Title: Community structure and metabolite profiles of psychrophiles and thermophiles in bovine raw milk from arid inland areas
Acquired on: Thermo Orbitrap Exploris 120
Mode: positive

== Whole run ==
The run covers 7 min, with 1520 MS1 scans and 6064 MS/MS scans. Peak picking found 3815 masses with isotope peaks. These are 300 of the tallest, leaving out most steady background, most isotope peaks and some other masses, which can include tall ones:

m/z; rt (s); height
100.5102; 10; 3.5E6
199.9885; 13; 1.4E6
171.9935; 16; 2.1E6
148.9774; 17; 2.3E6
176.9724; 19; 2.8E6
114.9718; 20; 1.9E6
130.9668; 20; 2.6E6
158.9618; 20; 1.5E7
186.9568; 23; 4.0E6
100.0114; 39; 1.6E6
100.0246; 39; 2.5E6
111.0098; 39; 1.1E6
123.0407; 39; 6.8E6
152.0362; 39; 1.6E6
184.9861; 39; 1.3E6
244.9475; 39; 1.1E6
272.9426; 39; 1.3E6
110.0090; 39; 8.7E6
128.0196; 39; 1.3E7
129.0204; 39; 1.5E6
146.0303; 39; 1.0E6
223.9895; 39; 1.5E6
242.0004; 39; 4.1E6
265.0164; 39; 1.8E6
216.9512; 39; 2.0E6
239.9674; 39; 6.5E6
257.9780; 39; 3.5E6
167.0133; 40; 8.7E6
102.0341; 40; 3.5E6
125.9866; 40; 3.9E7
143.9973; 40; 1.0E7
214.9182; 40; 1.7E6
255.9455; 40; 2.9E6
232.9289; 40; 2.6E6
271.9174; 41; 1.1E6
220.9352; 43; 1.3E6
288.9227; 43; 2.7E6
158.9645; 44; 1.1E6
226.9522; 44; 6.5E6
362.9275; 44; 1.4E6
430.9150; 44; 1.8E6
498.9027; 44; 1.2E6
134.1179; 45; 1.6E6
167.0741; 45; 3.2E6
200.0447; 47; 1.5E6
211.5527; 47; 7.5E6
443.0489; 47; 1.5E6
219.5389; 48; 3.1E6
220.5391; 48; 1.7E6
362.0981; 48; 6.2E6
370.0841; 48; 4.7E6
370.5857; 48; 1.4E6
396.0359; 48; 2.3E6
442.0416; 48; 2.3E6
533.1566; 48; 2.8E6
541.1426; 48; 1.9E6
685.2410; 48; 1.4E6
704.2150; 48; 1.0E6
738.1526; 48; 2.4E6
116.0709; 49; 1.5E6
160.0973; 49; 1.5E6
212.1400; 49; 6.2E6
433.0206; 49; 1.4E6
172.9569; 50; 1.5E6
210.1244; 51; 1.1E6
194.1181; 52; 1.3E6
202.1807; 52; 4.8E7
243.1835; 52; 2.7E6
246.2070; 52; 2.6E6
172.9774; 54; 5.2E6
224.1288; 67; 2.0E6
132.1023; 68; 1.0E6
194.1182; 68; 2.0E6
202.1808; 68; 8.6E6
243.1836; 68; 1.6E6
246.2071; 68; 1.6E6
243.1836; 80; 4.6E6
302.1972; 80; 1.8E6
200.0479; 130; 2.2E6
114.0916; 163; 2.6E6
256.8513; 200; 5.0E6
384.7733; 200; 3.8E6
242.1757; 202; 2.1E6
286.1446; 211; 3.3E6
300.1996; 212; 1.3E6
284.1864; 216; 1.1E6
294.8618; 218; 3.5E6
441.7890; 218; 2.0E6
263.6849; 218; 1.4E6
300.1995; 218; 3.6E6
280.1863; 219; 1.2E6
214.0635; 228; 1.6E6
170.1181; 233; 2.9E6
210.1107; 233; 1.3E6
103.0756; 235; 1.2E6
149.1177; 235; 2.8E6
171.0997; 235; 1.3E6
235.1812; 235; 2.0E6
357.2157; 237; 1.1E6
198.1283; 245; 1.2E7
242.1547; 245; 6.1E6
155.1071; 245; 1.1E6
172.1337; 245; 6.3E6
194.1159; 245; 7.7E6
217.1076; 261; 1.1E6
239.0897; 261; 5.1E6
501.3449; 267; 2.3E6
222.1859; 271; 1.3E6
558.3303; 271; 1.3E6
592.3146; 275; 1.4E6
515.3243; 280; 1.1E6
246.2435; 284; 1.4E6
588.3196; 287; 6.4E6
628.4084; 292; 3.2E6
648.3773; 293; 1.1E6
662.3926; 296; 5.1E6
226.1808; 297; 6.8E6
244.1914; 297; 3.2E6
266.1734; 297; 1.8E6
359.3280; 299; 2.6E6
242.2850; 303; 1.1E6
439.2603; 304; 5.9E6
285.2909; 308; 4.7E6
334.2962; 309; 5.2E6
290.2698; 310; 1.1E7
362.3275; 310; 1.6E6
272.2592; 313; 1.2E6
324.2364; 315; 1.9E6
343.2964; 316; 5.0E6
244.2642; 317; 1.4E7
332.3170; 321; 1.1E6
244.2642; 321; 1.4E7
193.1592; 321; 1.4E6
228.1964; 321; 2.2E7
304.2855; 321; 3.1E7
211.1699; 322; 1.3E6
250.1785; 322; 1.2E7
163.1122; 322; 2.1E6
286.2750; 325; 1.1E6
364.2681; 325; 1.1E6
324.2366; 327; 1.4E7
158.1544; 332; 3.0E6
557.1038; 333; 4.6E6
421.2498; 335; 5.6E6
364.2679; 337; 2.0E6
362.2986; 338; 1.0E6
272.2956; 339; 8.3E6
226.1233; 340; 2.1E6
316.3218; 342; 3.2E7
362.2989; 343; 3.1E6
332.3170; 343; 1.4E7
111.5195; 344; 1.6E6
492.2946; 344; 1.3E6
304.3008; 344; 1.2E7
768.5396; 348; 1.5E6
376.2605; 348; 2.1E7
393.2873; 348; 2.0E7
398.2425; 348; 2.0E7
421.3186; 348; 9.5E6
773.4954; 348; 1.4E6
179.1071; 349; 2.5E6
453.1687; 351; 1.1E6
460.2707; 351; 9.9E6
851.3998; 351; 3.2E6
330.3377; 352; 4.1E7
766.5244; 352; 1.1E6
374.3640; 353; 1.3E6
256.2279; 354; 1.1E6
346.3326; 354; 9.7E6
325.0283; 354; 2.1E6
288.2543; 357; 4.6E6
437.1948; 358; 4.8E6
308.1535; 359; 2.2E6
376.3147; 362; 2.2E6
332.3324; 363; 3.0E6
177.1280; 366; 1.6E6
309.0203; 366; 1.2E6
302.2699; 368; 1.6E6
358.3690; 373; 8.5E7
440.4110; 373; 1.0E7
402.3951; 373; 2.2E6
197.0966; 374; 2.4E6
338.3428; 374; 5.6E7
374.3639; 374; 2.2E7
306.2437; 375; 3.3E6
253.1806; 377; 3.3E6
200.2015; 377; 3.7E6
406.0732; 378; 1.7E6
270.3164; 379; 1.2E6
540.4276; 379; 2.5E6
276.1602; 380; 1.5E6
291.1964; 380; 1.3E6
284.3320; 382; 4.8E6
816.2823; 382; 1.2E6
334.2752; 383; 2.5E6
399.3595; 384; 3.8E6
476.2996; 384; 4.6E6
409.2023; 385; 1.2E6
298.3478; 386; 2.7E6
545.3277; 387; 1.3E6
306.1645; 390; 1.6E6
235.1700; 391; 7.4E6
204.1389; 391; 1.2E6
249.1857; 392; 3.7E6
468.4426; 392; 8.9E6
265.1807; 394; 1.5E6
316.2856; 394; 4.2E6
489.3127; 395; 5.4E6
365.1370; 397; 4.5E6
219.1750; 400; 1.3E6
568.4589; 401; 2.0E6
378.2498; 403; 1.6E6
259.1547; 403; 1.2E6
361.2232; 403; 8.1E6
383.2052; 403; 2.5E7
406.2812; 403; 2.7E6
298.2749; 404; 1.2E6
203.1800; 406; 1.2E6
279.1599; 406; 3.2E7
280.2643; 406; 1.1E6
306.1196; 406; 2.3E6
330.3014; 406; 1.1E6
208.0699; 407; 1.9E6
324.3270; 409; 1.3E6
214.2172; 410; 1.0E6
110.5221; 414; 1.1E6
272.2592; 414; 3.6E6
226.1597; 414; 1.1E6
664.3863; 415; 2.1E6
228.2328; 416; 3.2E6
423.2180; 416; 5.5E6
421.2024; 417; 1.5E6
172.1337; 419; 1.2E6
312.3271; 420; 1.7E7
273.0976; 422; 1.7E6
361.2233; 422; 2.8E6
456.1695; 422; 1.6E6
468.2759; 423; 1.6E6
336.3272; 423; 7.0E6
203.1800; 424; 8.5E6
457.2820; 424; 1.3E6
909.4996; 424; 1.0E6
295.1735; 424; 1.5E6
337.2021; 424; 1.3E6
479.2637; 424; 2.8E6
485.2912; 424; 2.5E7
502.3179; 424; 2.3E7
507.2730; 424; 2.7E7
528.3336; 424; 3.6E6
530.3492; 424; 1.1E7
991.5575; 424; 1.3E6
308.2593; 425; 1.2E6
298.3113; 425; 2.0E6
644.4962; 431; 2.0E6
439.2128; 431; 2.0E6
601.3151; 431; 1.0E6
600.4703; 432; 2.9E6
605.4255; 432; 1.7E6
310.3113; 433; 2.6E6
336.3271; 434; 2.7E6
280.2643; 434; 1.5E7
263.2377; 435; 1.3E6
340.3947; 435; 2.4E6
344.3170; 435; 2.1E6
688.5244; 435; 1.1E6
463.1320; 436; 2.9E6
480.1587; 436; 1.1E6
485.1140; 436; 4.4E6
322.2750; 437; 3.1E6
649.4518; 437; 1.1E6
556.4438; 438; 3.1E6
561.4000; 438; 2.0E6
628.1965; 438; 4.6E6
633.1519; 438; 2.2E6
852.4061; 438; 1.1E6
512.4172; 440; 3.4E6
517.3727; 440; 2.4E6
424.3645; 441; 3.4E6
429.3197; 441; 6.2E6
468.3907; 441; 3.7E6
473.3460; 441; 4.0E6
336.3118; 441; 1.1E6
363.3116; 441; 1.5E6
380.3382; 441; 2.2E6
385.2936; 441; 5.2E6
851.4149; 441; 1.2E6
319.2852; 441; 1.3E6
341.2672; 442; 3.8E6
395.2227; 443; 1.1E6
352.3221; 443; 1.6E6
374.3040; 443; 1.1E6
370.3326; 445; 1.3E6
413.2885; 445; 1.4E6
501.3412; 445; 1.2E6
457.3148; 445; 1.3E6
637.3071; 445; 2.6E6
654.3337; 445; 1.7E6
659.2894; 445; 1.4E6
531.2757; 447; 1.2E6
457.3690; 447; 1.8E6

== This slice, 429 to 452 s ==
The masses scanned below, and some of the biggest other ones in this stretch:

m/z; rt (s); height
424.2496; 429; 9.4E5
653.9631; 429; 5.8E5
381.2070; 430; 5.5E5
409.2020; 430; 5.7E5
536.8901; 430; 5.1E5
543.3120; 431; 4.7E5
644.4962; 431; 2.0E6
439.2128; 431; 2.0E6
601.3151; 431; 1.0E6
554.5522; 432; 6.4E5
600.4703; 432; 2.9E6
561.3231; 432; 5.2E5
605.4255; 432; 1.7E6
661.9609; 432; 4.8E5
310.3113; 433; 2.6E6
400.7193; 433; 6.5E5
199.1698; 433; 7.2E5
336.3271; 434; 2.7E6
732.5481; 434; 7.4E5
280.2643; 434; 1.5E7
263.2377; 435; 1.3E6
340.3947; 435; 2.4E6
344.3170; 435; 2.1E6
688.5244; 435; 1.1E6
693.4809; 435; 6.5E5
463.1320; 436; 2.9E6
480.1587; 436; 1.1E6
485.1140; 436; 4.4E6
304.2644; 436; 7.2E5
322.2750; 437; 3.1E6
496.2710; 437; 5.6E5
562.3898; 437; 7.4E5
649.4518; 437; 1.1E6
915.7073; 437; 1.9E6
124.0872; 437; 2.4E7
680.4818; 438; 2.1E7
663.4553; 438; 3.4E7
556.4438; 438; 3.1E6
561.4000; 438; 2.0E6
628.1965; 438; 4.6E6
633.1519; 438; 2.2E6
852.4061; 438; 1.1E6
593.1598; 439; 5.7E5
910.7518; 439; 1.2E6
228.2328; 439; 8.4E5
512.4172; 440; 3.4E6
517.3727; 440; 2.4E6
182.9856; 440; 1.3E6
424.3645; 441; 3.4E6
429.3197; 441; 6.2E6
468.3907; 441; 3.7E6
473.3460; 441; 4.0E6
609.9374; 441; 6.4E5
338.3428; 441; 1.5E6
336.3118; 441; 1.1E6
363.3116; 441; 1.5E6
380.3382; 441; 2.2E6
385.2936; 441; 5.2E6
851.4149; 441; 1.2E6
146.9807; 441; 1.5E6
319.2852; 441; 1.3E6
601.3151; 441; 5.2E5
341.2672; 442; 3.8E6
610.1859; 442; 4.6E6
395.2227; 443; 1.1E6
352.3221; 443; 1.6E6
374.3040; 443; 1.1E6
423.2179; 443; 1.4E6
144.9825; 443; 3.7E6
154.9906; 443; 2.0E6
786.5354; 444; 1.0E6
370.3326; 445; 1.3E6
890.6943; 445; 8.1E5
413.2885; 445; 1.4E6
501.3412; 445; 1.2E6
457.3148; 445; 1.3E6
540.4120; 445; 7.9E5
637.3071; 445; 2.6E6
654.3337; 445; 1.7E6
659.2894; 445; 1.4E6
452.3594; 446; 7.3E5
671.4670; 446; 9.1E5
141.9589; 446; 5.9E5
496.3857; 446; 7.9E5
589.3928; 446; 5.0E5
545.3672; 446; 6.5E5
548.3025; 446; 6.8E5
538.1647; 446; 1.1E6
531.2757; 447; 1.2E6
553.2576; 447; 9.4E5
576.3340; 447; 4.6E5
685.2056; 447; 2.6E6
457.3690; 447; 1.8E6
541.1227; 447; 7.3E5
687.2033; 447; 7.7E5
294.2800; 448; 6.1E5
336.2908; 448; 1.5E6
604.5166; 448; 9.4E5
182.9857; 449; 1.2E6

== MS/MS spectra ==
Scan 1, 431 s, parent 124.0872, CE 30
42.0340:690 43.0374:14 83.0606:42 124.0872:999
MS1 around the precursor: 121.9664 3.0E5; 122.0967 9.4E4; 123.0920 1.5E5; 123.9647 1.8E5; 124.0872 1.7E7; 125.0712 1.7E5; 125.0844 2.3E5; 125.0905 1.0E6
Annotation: C6H10N3+; most likely C6H9N3 as [M+H]+. No structure assigned.
Annotated peaks:
  42.0340 C2H4N+
  83.0606 C4H7N2+
  124.0872 C6H10N3+ precursor
Structure candidates for C6H9N3 [M+H]+, most likely first:
  2,4,6-trimethyl-1,3,5-triazine, Cc1nc(C)nc(C)n1, p=0.43
  3,3'-Iminobispropanenitrile, N#CCCNCCC#N, p=0.10
  2,5-dimethylpyrimidin-4-amine, Cc1ncc(C)c(N)n1, p=0.03
  none of these, p=0.44

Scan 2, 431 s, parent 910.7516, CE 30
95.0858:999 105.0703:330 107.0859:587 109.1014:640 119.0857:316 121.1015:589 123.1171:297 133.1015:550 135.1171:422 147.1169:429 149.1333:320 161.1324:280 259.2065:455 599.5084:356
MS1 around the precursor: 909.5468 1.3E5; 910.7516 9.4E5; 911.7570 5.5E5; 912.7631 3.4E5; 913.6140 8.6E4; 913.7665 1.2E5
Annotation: Best ion formula, uncertain: C57H100NO7+.
Annotated peaks:
  95.0858 C7H11+
  105.0703 C8H9+
  107.0859 C8H11+
  109.1014 C8H13+
  119.0857 C9H11+
  121.1015 C9H13+
  123.1171 C9H15+
  133.1015 C10H13+
  135.1171 C10H15+
  147.1169 C11H15+
  149.1333 C11H17+
  161.1324 C12H17+
  259.2065 C18H27O+

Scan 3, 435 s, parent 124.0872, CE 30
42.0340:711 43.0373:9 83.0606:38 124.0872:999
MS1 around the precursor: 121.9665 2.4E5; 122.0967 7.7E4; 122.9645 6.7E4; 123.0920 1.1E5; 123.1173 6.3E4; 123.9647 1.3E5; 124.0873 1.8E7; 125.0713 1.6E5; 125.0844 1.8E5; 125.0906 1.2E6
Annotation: C6H10N3+; most likely C6H9N3 as [M+H]+. No structure assigned.
Annotated peaks:
  42.0340 C2H4N+
  83.0606 C4H7N2+
  124.0872 C6H10N3+ precursor
Structure candidates for C6H9N3 [M+H]+, most likely first:
  2,4,6-trimethyl-1,3,5-triazine, Cc1nc(C)nc(C)n1, p=0.43
  3,3'-Iminobispropanenitrile, N#CCCNCCC#N, p=0.10
  2,5-dimethylpyrimidin-4-amine, Cc1ncc(C)c(N)n1, p=0.03
  none of these, p=0.44

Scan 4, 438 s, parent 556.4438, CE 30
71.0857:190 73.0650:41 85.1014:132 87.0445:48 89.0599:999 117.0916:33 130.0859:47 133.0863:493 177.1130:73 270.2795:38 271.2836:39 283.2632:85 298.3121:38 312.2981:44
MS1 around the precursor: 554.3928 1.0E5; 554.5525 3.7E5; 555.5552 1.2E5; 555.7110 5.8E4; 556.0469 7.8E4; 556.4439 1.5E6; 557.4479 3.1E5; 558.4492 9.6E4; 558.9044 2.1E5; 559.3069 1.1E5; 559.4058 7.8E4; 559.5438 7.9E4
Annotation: Likely Octaethylene glycol monododecyl ether, CCCCCCCCCCCCOCCOCCOCCOCCOCCOCCOCCOCCO or a close isomer (C28H58O9, [M+NH4]+).
Annotated peaks:
  71.0857 C5H11+
  73.0650 C4H9O+
  85.1014 C6H13+
  87.0445 C4H7O2+
  89.0599 C4H9O2+
  133.0863 C6H13O3+
  177.1130 C8H17O4+
  283.2632 C18H35O2+

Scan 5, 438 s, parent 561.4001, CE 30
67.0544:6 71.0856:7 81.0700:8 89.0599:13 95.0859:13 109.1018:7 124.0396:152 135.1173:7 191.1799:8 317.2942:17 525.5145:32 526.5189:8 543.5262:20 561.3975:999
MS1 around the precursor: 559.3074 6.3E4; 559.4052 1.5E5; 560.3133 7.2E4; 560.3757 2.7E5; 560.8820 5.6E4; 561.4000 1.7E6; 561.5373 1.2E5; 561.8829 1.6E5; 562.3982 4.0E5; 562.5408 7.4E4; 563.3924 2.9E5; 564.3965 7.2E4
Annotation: Appears at about the same time as scan 4, and the two masses fit one molecule, C28H58O9, as [M+NH4]+ there and [M+Na]+ here. That would make the ion C28H58NaO9+.

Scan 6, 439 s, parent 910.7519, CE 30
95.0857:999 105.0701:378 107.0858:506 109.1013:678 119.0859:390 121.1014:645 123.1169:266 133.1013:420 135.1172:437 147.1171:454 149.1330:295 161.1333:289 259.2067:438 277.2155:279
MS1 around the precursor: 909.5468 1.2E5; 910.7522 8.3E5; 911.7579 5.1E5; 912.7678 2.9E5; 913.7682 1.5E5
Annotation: Best ion formula, uncertain: C57H100NO7+.
Annotated peaks:
  95.0857 C7H11+
  105.0701 C8H9+
  107.0858 C8H11+
  109.1013 C8H13+
  119.0859 C9H11+
  121.1014 C9H13+
  123.1169 C9H15+
  133.1013 C10H13+
  135.1172 C10H15+
  147.1171 C11H15+
  149.1330 C11H17+
  161.1333 C12H17+
  259.2067 C18H27O+

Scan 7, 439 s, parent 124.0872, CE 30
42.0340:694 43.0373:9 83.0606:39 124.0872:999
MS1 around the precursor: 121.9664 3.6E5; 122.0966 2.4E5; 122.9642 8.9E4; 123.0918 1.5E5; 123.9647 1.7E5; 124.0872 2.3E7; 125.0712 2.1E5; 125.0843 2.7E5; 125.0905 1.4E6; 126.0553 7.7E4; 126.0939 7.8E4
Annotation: C6H10N3+; most likely C6H9N3 as [M+H]+. No structure assigned.
Annotated peaks:
  42.0340 C2H4N+
  83.0606 C4H7N2+
  124.0872 C6H10N3+ precursor
Structure candidates for C6H9N3 [M+H]+, most likely first:
  2,4,6-trimethyl-1,3,5-triazine, Cc1nc(C)nc(C)n1, p=0.43
  3,3'-Iminobispropanenitrile, N#CCCNCCC#N, p=0.10
  2,5-dimethylpyrimidin-4-amine, Cc1ncc(C)c(N)n1, p=0.03
  none of these, p=0.44

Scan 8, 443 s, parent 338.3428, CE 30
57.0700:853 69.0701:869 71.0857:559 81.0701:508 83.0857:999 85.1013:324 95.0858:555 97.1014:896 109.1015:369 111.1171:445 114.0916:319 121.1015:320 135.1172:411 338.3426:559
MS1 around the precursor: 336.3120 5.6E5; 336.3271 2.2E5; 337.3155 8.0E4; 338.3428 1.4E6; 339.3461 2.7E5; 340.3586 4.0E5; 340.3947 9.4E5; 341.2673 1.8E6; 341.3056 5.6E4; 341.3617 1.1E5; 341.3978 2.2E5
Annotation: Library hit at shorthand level: FA 22:1 amide | C22H43NO | [M+H]+.
Annotated peaks:
  57.0700 C4H9+
  69.0701 C5H9+
  71.0857 C5H11+
  81.0701 C6H9+
  83.0857 C6H11+
  85.1013 C6H13+
  95.0858 C7H11+
  97.1014 C7H13+
  109.1015 C8H13+
  111.1171 C8H15+
  114.0916 C6H12NO+
  121.1015 C9H13+
  135.1172 C10H15+
  338.3426 C22H44NO+ precursor

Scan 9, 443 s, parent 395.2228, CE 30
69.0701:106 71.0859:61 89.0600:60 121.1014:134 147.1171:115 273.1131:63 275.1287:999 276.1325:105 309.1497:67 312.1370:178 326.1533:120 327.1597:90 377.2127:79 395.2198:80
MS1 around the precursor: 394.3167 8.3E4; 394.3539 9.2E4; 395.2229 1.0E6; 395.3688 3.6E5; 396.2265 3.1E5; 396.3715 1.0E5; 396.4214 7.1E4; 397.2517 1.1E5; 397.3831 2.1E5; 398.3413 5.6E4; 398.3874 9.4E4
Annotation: Best ion formula, uncertain: C25H31O4+.
Annotated peaks:
  69.0701 C5H9+
  71.0859 C5H11+
  121.1014 C9H13+
  147.1171 C11H15+
  273.1131 C16H17O4+
  275.1287 C16H19O4+
  309.1497 C20H21O3+
  312.1370 C19H20O4+•
  327.1597 C20H23O4+
  377.2127 C25H29O3+
  395.2198 C25H31O4+ precursor

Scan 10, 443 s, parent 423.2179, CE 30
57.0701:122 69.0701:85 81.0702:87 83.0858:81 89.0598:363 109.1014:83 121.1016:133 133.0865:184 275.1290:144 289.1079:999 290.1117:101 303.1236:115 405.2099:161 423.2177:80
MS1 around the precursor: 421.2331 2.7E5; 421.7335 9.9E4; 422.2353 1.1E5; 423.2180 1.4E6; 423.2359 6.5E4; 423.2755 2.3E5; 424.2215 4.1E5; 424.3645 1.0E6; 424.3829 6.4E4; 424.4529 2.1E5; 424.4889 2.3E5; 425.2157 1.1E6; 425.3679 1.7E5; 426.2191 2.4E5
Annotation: Best ion formula, uncertain: C26H31O5+.
Annotated peaks:
  57.0701 C4H9+
  69.0701 C5H9+
  81.0702 C6H9+
  83.0858 C6H11+
  109.1014 C8H13+
  121.1016 C9H13+
  275.1290 C16H19O4+
  289.1079 C16H17O5+
  303.1236 C17H19O5+
  423.2177 C26H31O5+ precursor

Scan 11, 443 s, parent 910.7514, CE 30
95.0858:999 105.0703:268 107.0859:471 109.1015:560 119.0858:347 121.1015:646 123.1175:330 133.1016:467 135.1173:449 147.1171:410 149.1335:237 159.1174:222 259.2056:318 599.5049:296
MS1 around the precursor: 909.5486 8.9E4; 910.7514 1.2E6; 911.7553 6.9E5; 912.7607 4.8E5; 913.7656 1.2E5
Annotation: Best ion formula, uncertain: C57H100NO7+.
Annotated peaks:
  95.0858 C7H11+
  105.0703 C8H9+
  107.0859 C8H11+
  109.1015 C8H13+
  119.0858 C9H11+
  121.1015 C9H13+
  123.1175 C9H15+
  133.1016 C10H13+
  135.1173 C10H15+
  147.1171 C11H15+
  149.1335 C11H17+
  159.1174 C12H15+
  259.2056 C18H27O+
  599.5049 C39H67O4+

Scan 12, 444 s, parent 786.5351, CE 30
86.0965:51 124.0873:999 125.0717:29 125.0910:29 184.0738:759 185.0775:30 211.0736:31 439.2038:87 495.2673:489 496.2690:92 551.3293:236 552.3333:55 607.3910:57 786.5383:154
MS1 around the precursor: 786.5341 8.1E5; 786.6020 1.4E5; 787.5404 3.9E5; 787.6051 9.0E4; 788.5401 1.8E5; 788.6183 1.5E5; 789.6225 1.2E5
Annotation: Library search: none. Formula: undetermined. By mass alone: 124.0873 C6H10N3+, 86.0965 C5H12N+.

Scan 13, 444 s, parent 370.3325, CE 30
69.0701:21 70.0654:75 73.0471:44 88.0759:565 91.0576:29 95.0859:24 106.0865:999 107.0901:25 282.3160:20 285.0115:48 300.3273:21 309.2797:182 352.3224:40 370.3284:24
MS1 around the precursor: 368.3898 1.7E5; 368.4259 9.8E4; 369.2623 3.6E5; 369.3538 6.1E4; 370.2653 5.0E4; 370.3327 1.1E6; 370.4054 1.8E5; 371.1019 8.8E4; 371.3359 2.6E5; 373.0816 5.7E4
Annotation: C22H43NO3, [M+H]+: FA 18:1 amide of diethanolamine or an isomer (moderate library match).
Annotated peaks:
  70.0654 C4H8N+
  88.0759 C4H10NO+
  106.0865 C4H12NO2+
  309.2797 C20H37O2+
  352.3224 C22H42NO2+
  370.3284 C22H44NO3+ precursor

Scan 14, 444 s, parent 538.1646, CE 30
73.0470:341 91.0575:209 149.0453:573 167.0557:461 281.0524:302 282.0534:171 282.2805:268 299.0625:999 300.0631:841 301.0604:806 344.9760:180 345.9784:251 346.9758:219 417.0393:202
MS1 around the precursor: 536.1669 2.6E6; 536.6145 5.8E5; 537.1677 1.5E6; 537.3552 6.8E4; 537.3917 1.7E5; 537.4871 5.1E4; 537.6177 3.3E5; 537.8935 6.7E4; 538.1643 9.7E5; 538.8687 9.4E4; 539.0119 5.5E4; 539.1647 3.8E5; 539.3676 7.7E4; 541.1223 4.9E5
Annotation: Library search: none. Formula: undetermined. By mass alone: 149.0453 C5H9O5+.

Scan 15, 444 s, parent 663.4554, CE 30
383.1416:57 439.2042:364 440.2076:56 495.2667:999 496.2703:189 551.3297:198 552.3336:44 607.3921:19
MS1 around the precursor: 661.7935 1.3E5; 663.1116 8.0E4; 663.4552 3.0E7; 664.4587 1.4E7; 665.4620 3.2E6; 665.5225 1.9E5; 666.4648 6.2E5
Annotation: [M+H]+ of C42H63O4P, probably Tris(2,4-di-tert-butylphenyl)phosphate, CC(C)(C)c1ccc(OP(=O)(Oc2ccc(C(C)(C)C)cc2C(C)(C)C)Oc2ccc(C(C)(C)C)cc2C(C)(C)C)c(C(C)(C)C)c1. Class: Organic phosphoric acids and derivatives.
Annotated peaks:
  383.1416 C22H24O4P+
  439.2042 C26H32O4P+
  495.2667 C30H40O4P+
  551.3297 C34H48O4P+
Structure candidates for C42H63O4P [M+H]+, most likely first:
  Tris(2,4-di-tert-butylphenyl)phosphate, CC(C)(C)c1ccc(OP(=O)(Oc2ccc(C(C)(C)C)cc2C(C)(C)C)Oc2ccc(C(C)(C)C)cc2C(C)(C)C)c(C(C)(C)C)c1, p=0.83
  none of these, p=0.17

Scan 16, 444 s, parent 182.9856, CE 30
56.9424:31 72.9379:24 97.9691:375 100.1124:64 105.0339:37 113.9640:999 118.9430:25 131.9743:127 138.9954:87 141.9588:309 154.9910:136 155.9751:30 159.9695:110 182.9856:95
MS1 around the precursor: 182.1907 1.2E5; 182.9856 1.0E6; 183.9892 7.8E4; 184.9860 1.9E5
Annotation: Reads as inorganic or metal-containing ion.

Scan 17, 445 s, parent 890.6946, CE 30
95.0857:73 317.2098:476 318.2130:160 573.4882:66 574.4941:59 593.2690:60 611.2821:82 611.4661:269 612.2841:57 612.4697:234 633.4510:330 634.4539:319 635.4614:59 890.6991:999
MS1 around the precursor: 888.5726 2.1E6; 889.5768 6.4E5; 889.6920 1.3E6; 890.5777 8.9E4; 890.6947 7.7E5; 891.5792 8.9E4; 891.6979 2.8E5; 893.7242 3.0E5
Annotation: Best ion formula, uncertain: C55H94NaO7+.

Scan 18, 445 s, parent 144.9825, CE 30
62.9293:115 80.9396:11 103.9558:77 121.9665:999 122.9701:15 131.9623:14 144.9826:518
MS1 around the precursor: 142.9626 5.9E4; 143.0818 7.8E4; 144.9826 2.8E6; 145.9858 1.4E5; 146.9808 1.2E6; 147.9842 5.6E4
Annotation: Reads as inorganic or metal-containing ion.

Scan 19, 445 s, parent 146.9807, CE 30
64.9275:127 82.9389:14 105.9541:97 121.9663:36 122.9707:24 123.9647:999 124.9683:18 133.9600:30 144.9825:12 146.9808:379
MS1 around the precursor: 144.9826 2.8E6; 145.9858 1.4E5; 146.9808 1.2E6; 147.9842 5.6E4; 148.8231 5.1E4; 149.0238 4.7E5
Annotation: Probably not a sample metabolite as such: magnesium adduct ion, MgC2H4N2O2Cl+.

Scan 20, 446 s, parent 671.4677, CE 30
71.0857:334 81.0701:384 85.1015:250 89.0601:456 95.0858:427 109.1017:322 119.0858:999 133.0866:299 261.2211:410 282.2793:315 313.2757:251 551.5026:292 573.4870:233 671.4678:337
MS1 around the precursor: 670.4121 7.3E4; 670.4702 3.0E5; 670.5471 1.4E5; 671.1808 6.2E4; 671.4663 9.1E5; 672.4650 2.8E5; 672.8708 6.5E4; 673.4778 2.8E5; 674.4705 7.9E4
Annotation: Probably PA 34:3, C37H67O8P, as [M+H]+.
Annotated peaks:
  71.0857 C5H11+
  81.0701 C6H9+
  85.1015 C6H13+
  95.0858 C7H11+
  109.1017 C8H13+
  119.0858 C9H11+
  261.2211 C18H29O+
  671.4678 C37H68O8P+ precursor

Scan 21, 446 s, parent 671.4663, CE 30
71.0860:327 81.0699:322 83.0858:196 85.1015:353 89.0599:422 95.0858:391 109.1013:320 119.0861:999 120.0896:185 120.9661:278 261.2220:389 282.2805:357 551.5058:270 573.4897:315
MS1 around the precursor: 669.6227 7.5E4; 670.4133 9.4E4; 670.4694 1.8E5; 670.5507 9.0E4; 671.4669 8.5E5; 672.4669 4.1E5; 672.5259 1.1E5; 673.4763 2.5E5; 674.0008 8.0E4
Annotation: Probably PA 34:3, C37H67O8P, as [M+H]+.
Annotated peaks:
  71.0860 C5H11+
  81.0699 C6H9+
  83.0858 C6H11+
  85.1015 C6H13+
  95.0858 C7H11+
  109.1013 C8H13+
  119.0861 C9H11+
  261.2220 C18H29O+
  551.5058 C35H67O4+
  573.4897 C37H65O4+

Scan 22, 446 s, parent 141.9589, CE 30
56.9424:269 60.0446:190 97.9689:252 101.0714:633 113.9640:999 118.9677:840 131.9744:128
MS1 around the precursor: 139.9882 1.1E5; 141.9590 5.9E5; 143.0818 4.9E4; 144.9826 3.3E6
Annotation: Reads as inorganic or metal-containing ion.

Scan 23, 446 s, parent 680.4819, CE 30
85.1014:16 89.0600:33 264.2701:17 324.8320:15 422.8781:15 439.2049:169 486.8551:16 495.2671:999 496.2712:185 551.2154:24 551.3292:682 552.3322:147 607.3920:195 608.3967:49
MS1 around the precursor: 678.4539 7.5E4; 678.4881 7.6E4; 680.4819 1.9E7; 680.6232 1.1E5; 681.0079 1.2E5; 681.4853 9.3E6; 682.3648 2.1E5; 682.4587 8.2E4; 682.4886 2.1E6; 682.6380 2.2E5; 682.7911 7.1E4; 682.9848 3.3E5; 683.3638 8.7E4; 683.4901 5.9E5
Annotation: Tentatively Tris(2,4-di-tert-butylphenyl)phosphate, CC(C)(C)c1ccc(OP(=O)(Oc2ccc(C(C)(C)C)cc2C(C)(C)C)Oc2ccc(C(C)(C)C)cc2C(C)(C)C)c(C(C)(C)C)c1 or a related isomer (C42H63O4P, [M+NH4]+).
Annotated peaks:
  439.2049 C26H32O4P+
  495.2671 C30H40O4P+
  551.3292 C34H48O4P+
  607.3920 C38H56O4P+
Structure candidates for C42H63O4P [M+NH4]+, most likely first:
  Tris(2,4-di-tert-butylphenyl)phosphate, CC(C)(C)c1ccc(OP(=O)(Oc2ccc(C(C)(C)C)cc2C(C)(C)C)Oc2ccc(C(C)(C)C)cc2C(C)(C)C)c(C(C)(C)C)c1, p=0.43
  tris(3,5-ditert-butylphenyl) phosphate, CC(C)(C)c1cc(OP(=O)(Oc2cc(C(C)(C)C)cc(C(C)(C)C)c2)Oc2cc(C(C)(C)C)cc(C(C)(C)C)c2)cc(C(C)(C)C)c1, p=0.05
  none of these, p=0.52

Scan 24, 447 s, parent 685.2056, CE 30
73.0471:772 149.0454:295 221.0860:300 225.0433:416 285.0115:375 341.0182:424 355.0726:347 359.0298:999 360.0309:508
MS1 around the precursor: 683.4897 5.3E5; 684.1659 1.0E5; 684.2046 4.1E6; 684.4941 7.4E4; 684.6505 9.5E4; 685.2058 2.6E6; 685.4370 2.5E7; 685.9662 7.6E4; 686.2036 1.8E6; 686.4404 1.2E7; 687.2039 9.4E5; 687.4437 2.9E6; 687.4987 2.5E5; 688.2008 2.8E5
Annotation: Reads as siloxane background ion. The spectrum may be mixed.

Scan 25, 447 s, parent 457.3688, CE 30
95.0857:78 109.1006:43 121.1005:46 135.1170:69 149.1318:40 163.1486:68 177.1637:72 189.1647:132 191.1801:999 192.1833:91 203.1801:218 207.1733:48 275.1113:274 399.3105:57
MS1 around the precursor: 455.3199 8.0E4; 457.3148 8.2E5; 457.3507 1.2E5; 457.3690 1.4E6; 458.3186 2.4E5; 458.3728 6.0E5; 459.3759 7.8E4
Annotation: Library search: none. Candidate ion formulas, none certain: C30H49O3+, score 0.79. If C30H49O3+: assigned product ions: 203.1801 C15H23+, 191.1801 C14H23+, 189.1647 C14H21+, 177.1637 C13H21+, 163.1486 C12H19+, 135.1170 C10H15+, 109.1006 C8H13+, 95.0857 C7H11+.

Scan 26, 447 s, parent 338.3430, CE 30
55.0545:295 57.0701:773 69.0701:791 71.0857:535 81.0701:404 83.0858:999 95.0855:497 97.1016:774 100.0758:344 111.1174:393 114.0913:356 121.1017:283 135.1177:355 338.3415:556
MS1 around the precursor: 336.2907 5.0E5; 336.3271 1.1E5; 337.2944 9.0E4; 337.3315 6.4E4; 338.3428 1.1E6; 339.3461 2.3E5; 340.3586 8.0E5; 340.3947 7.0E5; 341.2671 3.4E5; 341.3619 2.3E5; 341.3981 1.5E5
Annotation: C22H44NO+; most likely C22H43NO as [M+H]+. No structure assigned.
Annotated peaks:
  55.0545 C4H7+
  57.0701 C4H9+
  69.0701 C5H9+
  71.0857 C5H11+
  81.0701 C6H9+
  83.0858 C6H11+
  95.0855 C7H11+
  97.1016 C7H13+
  100.0758 C5H10NO+
  111.1174 C8H15+
  114.0913 C6H12NO+
  121.1017 C9H13+
  135.1177 C10H15+
  338.3415 C22H44NO+ precursor

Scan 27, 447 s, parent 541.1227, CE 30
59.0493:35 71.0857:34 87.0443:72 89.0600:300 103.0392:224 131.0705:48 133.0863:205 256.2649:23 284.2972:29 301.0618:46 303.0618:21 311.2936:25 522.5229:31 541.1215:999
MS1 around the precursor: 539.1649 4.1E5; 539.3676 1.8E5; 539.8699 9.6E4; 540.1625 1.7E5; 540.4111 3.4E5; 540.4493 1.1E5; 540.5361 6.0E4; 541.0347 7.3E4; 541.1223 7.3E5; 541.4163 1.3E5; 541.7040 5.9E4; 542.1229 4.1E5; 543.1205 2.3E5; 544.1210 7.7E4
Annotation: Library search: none. Formula: undetermined. By mass alone: 133.0863 C6H13O3+, 131.0705 C6H11O3+, 103.0392 C4H7O3+, 89.0600 C4H9O2+, 87.0443 C4H7O2+, 71.0857 C5H11+, 59.0493 C3H7O+. Possible markers: 133.0863 (polyethylene glycol unit), 89.0600 (polyethylene glycol unit). The spectrum may be mixed.

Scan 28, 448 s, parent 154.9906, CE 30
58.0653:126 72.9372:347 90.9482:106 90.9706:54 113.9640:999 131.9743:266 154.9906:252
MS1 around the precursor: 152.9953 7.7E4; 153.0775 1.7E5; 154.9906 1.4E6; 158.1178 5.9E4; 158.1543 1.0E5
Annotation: Reads as inorganic or metal-containing ion.

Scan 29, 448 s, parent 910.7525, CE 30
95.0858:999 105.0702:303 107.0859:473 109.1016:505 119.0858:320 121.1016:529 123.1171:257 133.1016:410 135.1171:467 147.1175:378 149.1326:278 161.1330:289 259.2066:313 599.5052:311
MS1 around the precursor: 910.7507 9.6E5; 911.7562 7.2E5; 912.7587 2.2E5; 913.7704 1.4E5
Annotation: The ion is C57H100NO7+. Class: Glycerolipids.
Annotated peaks:
  95.0858 C7H11+
  105.0702 C8H9+
  107.0859 C8H11+
  109.1016 C8H13+
  119.0858 C9H11+
  121.1016 C9H13+
  123.1171 C9H15+
  133.1016 C10H13+
  135.1171 C10H15+
  147.1175 C11H15+
  149.1326 C11H17+
  161.1330 C12H17+
  259.2066 C18H27O+
  599.5052 C39H67O4+

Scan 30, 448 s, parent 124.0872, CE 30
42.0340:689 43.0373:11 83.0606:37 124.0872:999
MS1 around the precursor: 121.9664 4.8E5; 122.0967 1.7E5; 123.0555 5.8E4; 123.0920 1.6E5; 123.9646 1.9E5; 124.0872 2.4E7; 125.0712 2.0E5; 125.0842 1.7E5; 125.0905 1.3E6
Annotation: C6H10N3+; most likely C6H9N3 as [M+H]+. No structure assigned.
Annotated peaks:
  42.0340 C2H4N+
  83.0606 C4H7N2+
  124.0872 C6H10N3+ precursor
Structure candidates for C6H9N3 [M+H]+, most likely first:
  2,4,6-trimethyl-1,3,5-triazine, Cc1nc(C)nc(C)n1, p=0.43
  3,3'-Iminobispropanenitrile, N#CCCNCCC#N, p=0.10
  2,5-dimethylpyrimidin-4-amine, Cc1ncc(C)c(N)n1, p=0.03
  none of these, p=0.44

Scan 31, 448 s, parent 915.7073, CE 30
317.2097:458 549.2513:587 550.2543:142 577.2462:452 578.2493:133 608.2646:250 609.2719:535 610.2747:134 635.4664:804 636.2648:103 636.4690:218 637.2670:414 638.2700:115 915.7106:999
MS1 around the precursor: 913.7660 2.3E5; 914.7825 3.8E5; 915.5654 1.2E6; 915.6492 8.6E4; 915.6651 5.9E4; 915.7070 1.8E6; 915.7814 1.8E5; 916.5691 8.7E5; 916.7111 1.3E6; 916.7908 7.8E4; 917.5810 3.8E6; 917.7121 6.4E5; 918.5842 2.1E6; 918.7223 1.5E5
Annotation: Best ion formula, uncertain: C57H96NaO7+.

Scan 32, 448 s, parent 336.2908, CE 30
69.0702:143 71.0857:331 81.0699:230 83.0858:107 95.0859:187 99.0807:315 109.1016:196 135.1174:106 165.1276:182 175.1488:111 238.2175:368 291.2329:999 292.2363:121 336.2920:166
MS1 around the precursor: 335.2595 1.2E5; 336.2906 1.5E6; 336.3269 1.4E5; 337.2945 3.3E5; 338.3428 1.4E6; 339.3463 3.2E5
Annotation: C21H38NO2+; most likely C21H37NO2 as [M+H]+. No structure assigned.
Annotated peaks:
  69.0702 C5H9+
  71.0857 C5H11+
  81.0699 C6H9+
  83.0858 C6H11+
  95.0859 C7H11+
  99.0807 C6H11O+
  109.1016 C8H13+
  135.1174 C10H15+
  165.1276 C11H17O+
  175.1488 C13H19+
  238.2175 C15H28NO+
  291.2329 C19H31O2+
  336.2920 C21H38NO2+ precursor

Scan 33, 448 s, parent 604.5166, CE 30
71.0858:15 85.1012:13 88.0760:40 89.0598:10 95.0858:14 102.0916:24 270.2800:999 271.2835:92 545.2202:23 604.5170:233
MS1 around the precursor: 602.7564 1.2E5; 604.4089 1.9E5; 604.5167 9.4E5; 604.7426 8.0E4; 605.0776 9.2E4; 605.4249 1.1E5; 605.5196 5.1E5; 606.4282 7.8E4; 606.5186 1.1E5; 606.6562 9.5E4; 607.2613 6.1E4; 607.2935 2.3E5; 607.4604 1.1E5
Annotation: Formula only (level 4): ion C34H70NO7+; adduct uncertain.
Annotated peaks:
  270.2800 C17H36NO+
  604.5170 C34H70NO7+ precursor

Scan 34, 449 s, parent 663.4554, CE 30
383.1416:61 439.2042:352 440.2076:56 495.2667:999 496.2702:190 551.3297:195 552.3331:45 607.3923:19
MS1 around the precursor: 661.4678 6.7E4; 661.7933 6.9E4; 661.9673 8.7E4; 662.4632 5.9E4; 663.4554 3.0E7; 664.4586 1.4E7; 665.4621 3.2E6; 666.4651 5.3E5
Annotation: [M+H]+ of C42H63O4P, probably Tris(2,4-di-tert-butylphenyl)phosphate, CC(C)(C)c1ccc(OP(=O)(Oc2ccc(C(C)(C)C)cc2C(C)(C)C)Oc2ccc(C(C)(C)C)cc2C(C)(C)C)c(C(C)(C)C)c1.
Annotated peaks:
  383.1416 C22H24O4P+
  439.2042 C26H32O4P+
  495.2667 C30H40O4P+
  551.3297 C34H48O4P+
Structure candidates for C42H63O4P [M+H]+, most likely first:
  Tris(2,4-di-tert-butylphenyl)phosphate, CC(C)(C)c1ccc(OP(=O)(Oc2ccc(C(C)(C)C)cc2C(C)(C)C)Oc2ccc(C(C)(C)C)cc2C(C)(C)C)c(C(C)(C)C)c1, p=0.83
  none of these, p=0.17

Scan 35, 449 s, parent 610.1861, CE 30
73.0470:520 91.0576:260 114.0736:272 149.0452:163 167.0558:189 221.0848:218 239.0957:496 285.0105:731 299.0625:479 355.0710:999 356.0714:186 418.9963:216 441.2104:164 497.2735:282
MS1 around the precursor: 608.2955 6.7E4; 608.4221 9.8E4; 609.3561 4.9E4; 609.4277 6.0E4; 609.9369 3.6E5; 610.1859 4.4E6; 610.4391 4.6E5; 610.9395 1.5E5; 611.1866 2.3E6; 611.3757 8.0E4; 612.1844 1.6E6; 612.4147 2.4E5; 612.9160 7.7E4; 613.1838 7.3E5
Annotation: Reads as siloxane background ion.

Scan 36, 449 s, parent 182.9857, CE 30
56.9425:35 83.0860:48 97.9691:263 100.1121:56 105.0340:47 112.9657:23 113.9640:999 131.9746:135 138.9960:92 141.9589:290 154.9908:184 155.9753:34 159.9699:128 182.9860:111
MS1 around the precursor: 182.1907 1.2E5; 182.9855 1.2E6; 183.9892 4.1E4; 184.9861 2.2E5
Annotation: Reads as inorganic or metal-containing ion.

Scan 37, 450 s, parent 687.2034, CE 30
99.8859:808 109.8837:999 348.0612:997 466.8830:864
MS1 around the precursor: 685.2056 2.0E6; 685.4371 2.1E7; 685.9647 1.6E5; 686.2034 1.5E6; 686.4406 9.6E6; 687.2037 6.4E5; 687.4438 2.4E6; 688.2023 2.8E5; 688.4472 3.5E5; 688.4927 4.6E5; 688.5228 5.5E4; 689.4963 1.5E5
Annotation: Reads as siloxane background ion. This scan alone may not settle the call. The spectrum may be mixed.

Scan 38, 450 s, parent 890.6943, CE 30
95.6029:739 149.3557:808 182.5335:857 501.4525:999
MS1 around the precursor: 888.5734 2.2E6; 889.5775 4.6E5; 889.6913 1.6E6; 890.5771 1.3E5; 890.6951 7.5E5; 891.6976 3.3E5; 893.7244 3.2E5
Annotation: Best ion formula, uncertain: C55H94NaO7+. What was isolated is the M+1 isotope of that ion.

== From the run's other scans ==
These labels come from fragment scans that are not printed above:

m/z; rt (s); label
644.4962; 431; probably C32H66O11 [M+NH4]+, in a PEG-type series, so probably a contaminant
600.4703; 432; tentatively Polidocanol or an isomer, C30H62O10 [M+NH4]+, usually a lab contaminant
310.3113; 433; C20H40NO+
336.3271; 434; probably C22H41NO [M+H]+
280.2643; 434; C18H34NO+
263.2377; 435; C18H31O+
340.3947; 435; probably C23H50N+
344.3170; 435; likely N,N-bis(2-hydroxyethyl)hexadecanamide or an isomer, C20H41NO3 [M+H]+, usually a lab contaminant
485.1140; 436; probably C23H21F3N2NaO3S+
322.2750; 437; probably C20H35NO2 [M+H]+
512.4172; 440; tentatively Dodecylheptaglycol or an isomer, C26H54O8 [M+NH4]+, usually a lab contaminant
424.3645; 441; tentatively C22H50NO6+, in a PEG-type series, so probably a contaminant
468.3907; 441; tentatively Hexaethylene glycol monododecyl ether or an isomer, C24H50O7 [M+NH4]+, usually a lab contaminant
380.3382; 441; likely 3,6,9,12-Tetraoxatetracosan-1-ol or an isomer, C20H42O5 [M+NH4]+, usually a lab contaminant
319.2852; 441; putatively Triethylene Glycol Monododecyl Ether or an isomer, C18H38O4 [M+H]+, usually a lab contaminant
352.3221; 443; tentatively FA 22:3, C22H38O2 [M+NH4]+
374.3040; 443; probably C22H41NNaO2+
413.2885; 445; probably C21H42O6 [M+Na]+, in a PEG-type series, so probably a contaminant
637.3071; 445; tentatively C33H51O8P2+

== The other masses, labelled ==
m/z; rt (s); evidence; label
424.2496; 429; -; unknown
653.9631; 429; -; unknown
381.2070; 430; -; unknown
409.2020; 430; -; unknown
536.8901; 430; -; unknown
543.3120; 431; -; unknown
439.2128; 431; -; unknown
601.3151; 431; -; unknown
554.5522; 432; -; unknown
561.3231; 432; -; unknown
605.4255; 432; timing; probably [M+Na]+ of the molecule that gives 600.4703 (tentatively Polidocanol or an isomer), usually a lab contaminant
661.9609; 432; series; likely an ethoxylated polymer, one of a series 44.026 Da apart in neutral mass
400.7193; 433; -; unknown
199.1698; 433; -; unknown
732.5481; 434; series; likely an ethoxylated polymer, one of a series 44.026 Da apart in neutral mass
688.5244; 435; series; likely an ethoxylated polymer, one of a series 44.026 Da apart in neutral mass
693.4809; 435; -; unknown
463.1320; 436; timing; probably [M+H]+ of the molecule that gives 485.1140 (C23H21F3N2O3S)
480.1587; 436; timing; probably [M+NH4]+ of the molecule that gives 485.1140 (C23H21F3N2O3S)
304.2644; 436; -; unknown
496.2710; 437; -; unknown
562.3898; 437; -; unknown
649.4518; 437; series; likely an ethoxylated polymer, one of a series 44.026 Da apart in neutral mass
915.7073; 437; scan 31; tentatively C57H96NaO7+
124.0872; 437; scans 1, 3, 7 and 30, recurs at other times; probably C6H9N3 [M+H]+ (perhaps background, or a peak's tail)
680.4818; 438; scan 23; tentatively Tris(2,4-di-tert-butylphenyl)phosphate or an isomer, C42H63O4P [M+NH4]+, usually a lab contaminant
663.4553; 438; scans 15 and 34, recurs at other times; likely Tris(2,4-di-tert-butylphenyl)phosphate, C42H63O4P [M+H]+, usually a lab contaminant (perhaps background, or a peak's tail)
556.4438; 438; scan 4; likely Octaethylene glycol monododecyl ether or an isomer, C28H58O9 [M+NH4]+, usually a lab contaminant
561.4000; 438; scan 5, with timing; probably [M+Na]+ of the molecule that gives 556.4438 (likely Octaethylene glycol monododecyl ether or an isomer), usually a lab contaminant
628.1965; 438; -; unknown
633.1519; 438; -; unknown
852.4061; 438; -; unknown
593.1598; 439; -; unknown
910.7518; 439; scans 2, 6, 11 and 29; tentatively C57H100NO7+
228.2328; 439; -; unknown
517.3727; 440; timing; probably [M+Na]+ of the molecule that gives 512.4172 (tentatively Dodecylheptaglycol or an isomer), usually a lab contaminant
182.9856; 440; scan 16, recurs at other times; probably an inorganic or metal-containing ion (perhaps background, or a peak's tail)
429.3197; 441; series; likely an ethoxylated polymer, one of a series 44.026 Da apart in neutral mass
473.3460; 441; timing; probably [M+Na]+ of the molecule that gives 468.3907 (tentatively Hexaethylene glycol monododecyl ether or an isomer), usually a lab contaminant
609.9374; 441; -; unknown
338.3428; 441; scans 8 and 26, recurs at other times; putatively FA 22:1 amide, C22H43NO [M+H]+, usually a lab contaminant (perhaps background, or a peak's tail)
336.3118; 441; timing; probably [M+NH4]+ of the molecule that gives 319.2852 (putatively Triethylene Glycol Monododecyl Ether or an isomer), usually a lab contaminant
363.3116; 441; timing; probably [M+H]+ of the molecule that gives 380.3382 (likely 3,6,9,12-Tetraoxatetracosan-1-ol or an isomer), usually a lab contaminant
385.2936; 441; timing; probably [M+Na]+ of the molecule that gives 380.3382 (likely 3,6,9,12-Tetraoxatetracosan-1-ol or an isomer), usually a lab contaminant
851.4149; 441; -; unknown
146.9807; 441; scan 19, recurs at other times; probably a magnesium adduct ion (perhaps background, or a peak's tail)
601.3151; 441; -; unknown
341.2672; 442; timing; probably [M+Na]+ of the molecule that gives 319.2852 (putatively Triethylene Glycol Monododecyl Ether or an isomer), usually a lab contaminant
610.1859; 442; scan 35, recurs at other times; probably a siloxane background ion (perhaps background, or a peak's tail)
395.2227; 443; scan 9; tentatively C25H31O4+
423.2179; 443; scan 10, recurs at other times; tentatively C26H31O5+ (perhaps background, or a peak's tail)
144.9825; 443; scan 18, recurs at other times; probably an inorganic or metal-containing ion (perhaps background, or a peak's tail)
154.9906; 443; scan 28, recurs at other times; probably an inorganic or metal-containing ion (perhaps background, or a peak's tail)
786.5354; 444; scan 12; unknown
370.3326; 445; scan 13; tentatively FA 18:1 amide of diethanolamine or an isomer, C22H43NO3 [M+H]+, usually a lab contaminant
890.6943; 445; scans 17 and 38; perhaps an isotope peak of C55H94NaO7+
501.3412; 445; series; likely an ethoxylated polymer, one of a series 44.026 Da apart in neutral mass
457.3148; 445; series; likely an ethoxylated polymer, one of a series 44.026 Da apart in neutral mass
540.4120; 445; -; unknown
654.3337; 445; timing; probably [M+NH4]+ of the molecule that gives 637.3071 (tentatively C33H50O8P2)
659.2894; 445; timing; probably [M+Na]+ of the molecule that gives 637.3071 (tentatively C33H50O8P2)
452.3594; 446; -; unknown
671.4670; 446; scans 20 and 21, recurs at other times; likely PA 34:3, C37H67O8P [M+H]+ (perhaps background, or a peak's tail)
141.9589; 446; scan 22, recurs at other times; probably an inorganic or metal-containing ion (perhaps background, or a peak's tail)
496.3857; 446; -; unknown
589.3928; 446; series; likely an ethoxylated polymer, one of a series 44.026 Da apart in neutral mass
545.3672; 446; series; likely an ethoxylated polymer, one of a series 44.026 Da apart in neutral mass
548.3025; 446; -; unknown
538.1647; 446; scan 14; unknown
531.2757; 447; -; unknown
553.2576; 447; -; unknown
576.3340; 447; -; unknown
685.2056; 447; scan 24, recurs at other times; probably a siloxane background ion (perhaps background, or a peak's tail)
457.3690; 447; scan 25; unknown
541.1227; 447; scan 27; unknown
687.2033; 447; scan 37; probably a siloxane background ion
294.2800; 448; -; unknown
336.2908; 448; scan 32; probably C21H37NO2 [M+H]+
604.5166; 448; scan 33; C34H70NO7+
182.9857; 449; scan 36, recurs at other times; probably an inorganic or metal-containing ion (perhaps background, or a peak's tail)

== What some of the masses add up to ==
- At 432 s, 2 masses probably come from one molecule, tentatively Polidocanol or an isomer (C30H62O10), usually a lab contaminant: 600.4703 [M+NH4]+ and 605.4255 [M+Na]+.
- At 436 s, 3 masses probably come from one molecule, C23H21F3N2O3S: 485.1140 [M+Na]+, 463.1320 [M+H]+ and 480.1587 [M+NH4]+.
- At 438 s, 2 masses probably come from one molecule, likely Octaethylene glycol monododecyl ether or an isomer (C28H58O9), usually a lab contaminant: 556.4438 [M+NH4]+ and 561.4000 [M+Na]+.
- At 440 s, 2 masses probably come from one molecule, tentatively Dodecylheptaglycol or an isomer (C26H54O8), usually a lab contaminant: 512.4172 [M+NH4]+ and 517.3727 [M+Na]+.
- At 441 s, 2 masses probably come from one molecule, tentatively Hexaethylene glycol monododecyl ether or an isomer (C24H50O7), usually a lab contaminant: 468.3907 [M+NH4]+ and 473.3460 [M+Na]+.
- At 441 s, 3 masses probably come from one molecule, likely 3,6,9,12-Tetraoxatetracosan-1-ol or an isomer (C20H42O5), usually a lab contaminant: 380.3382 [M+NH4]+, 363.3116 [M+H]+ and 385.2936 [M+Na]+.
- At 441 s, 3 masses probably come from one molecule, putatively Triethylene Glycol Monododecyl Ether or an isomer (C18H38O4), usually a lab contaminant: 319.2852 [M+H]+, 341.2672 [M+Na]+ and 336.3118 [M+NH4]+.
- At 445 s, 3 masses probably come from one molecule, C33H50O8P2: 637.3071 [M+H]+, 659.2894 [M+Na]+ and 654.3337 [M+NH4]+.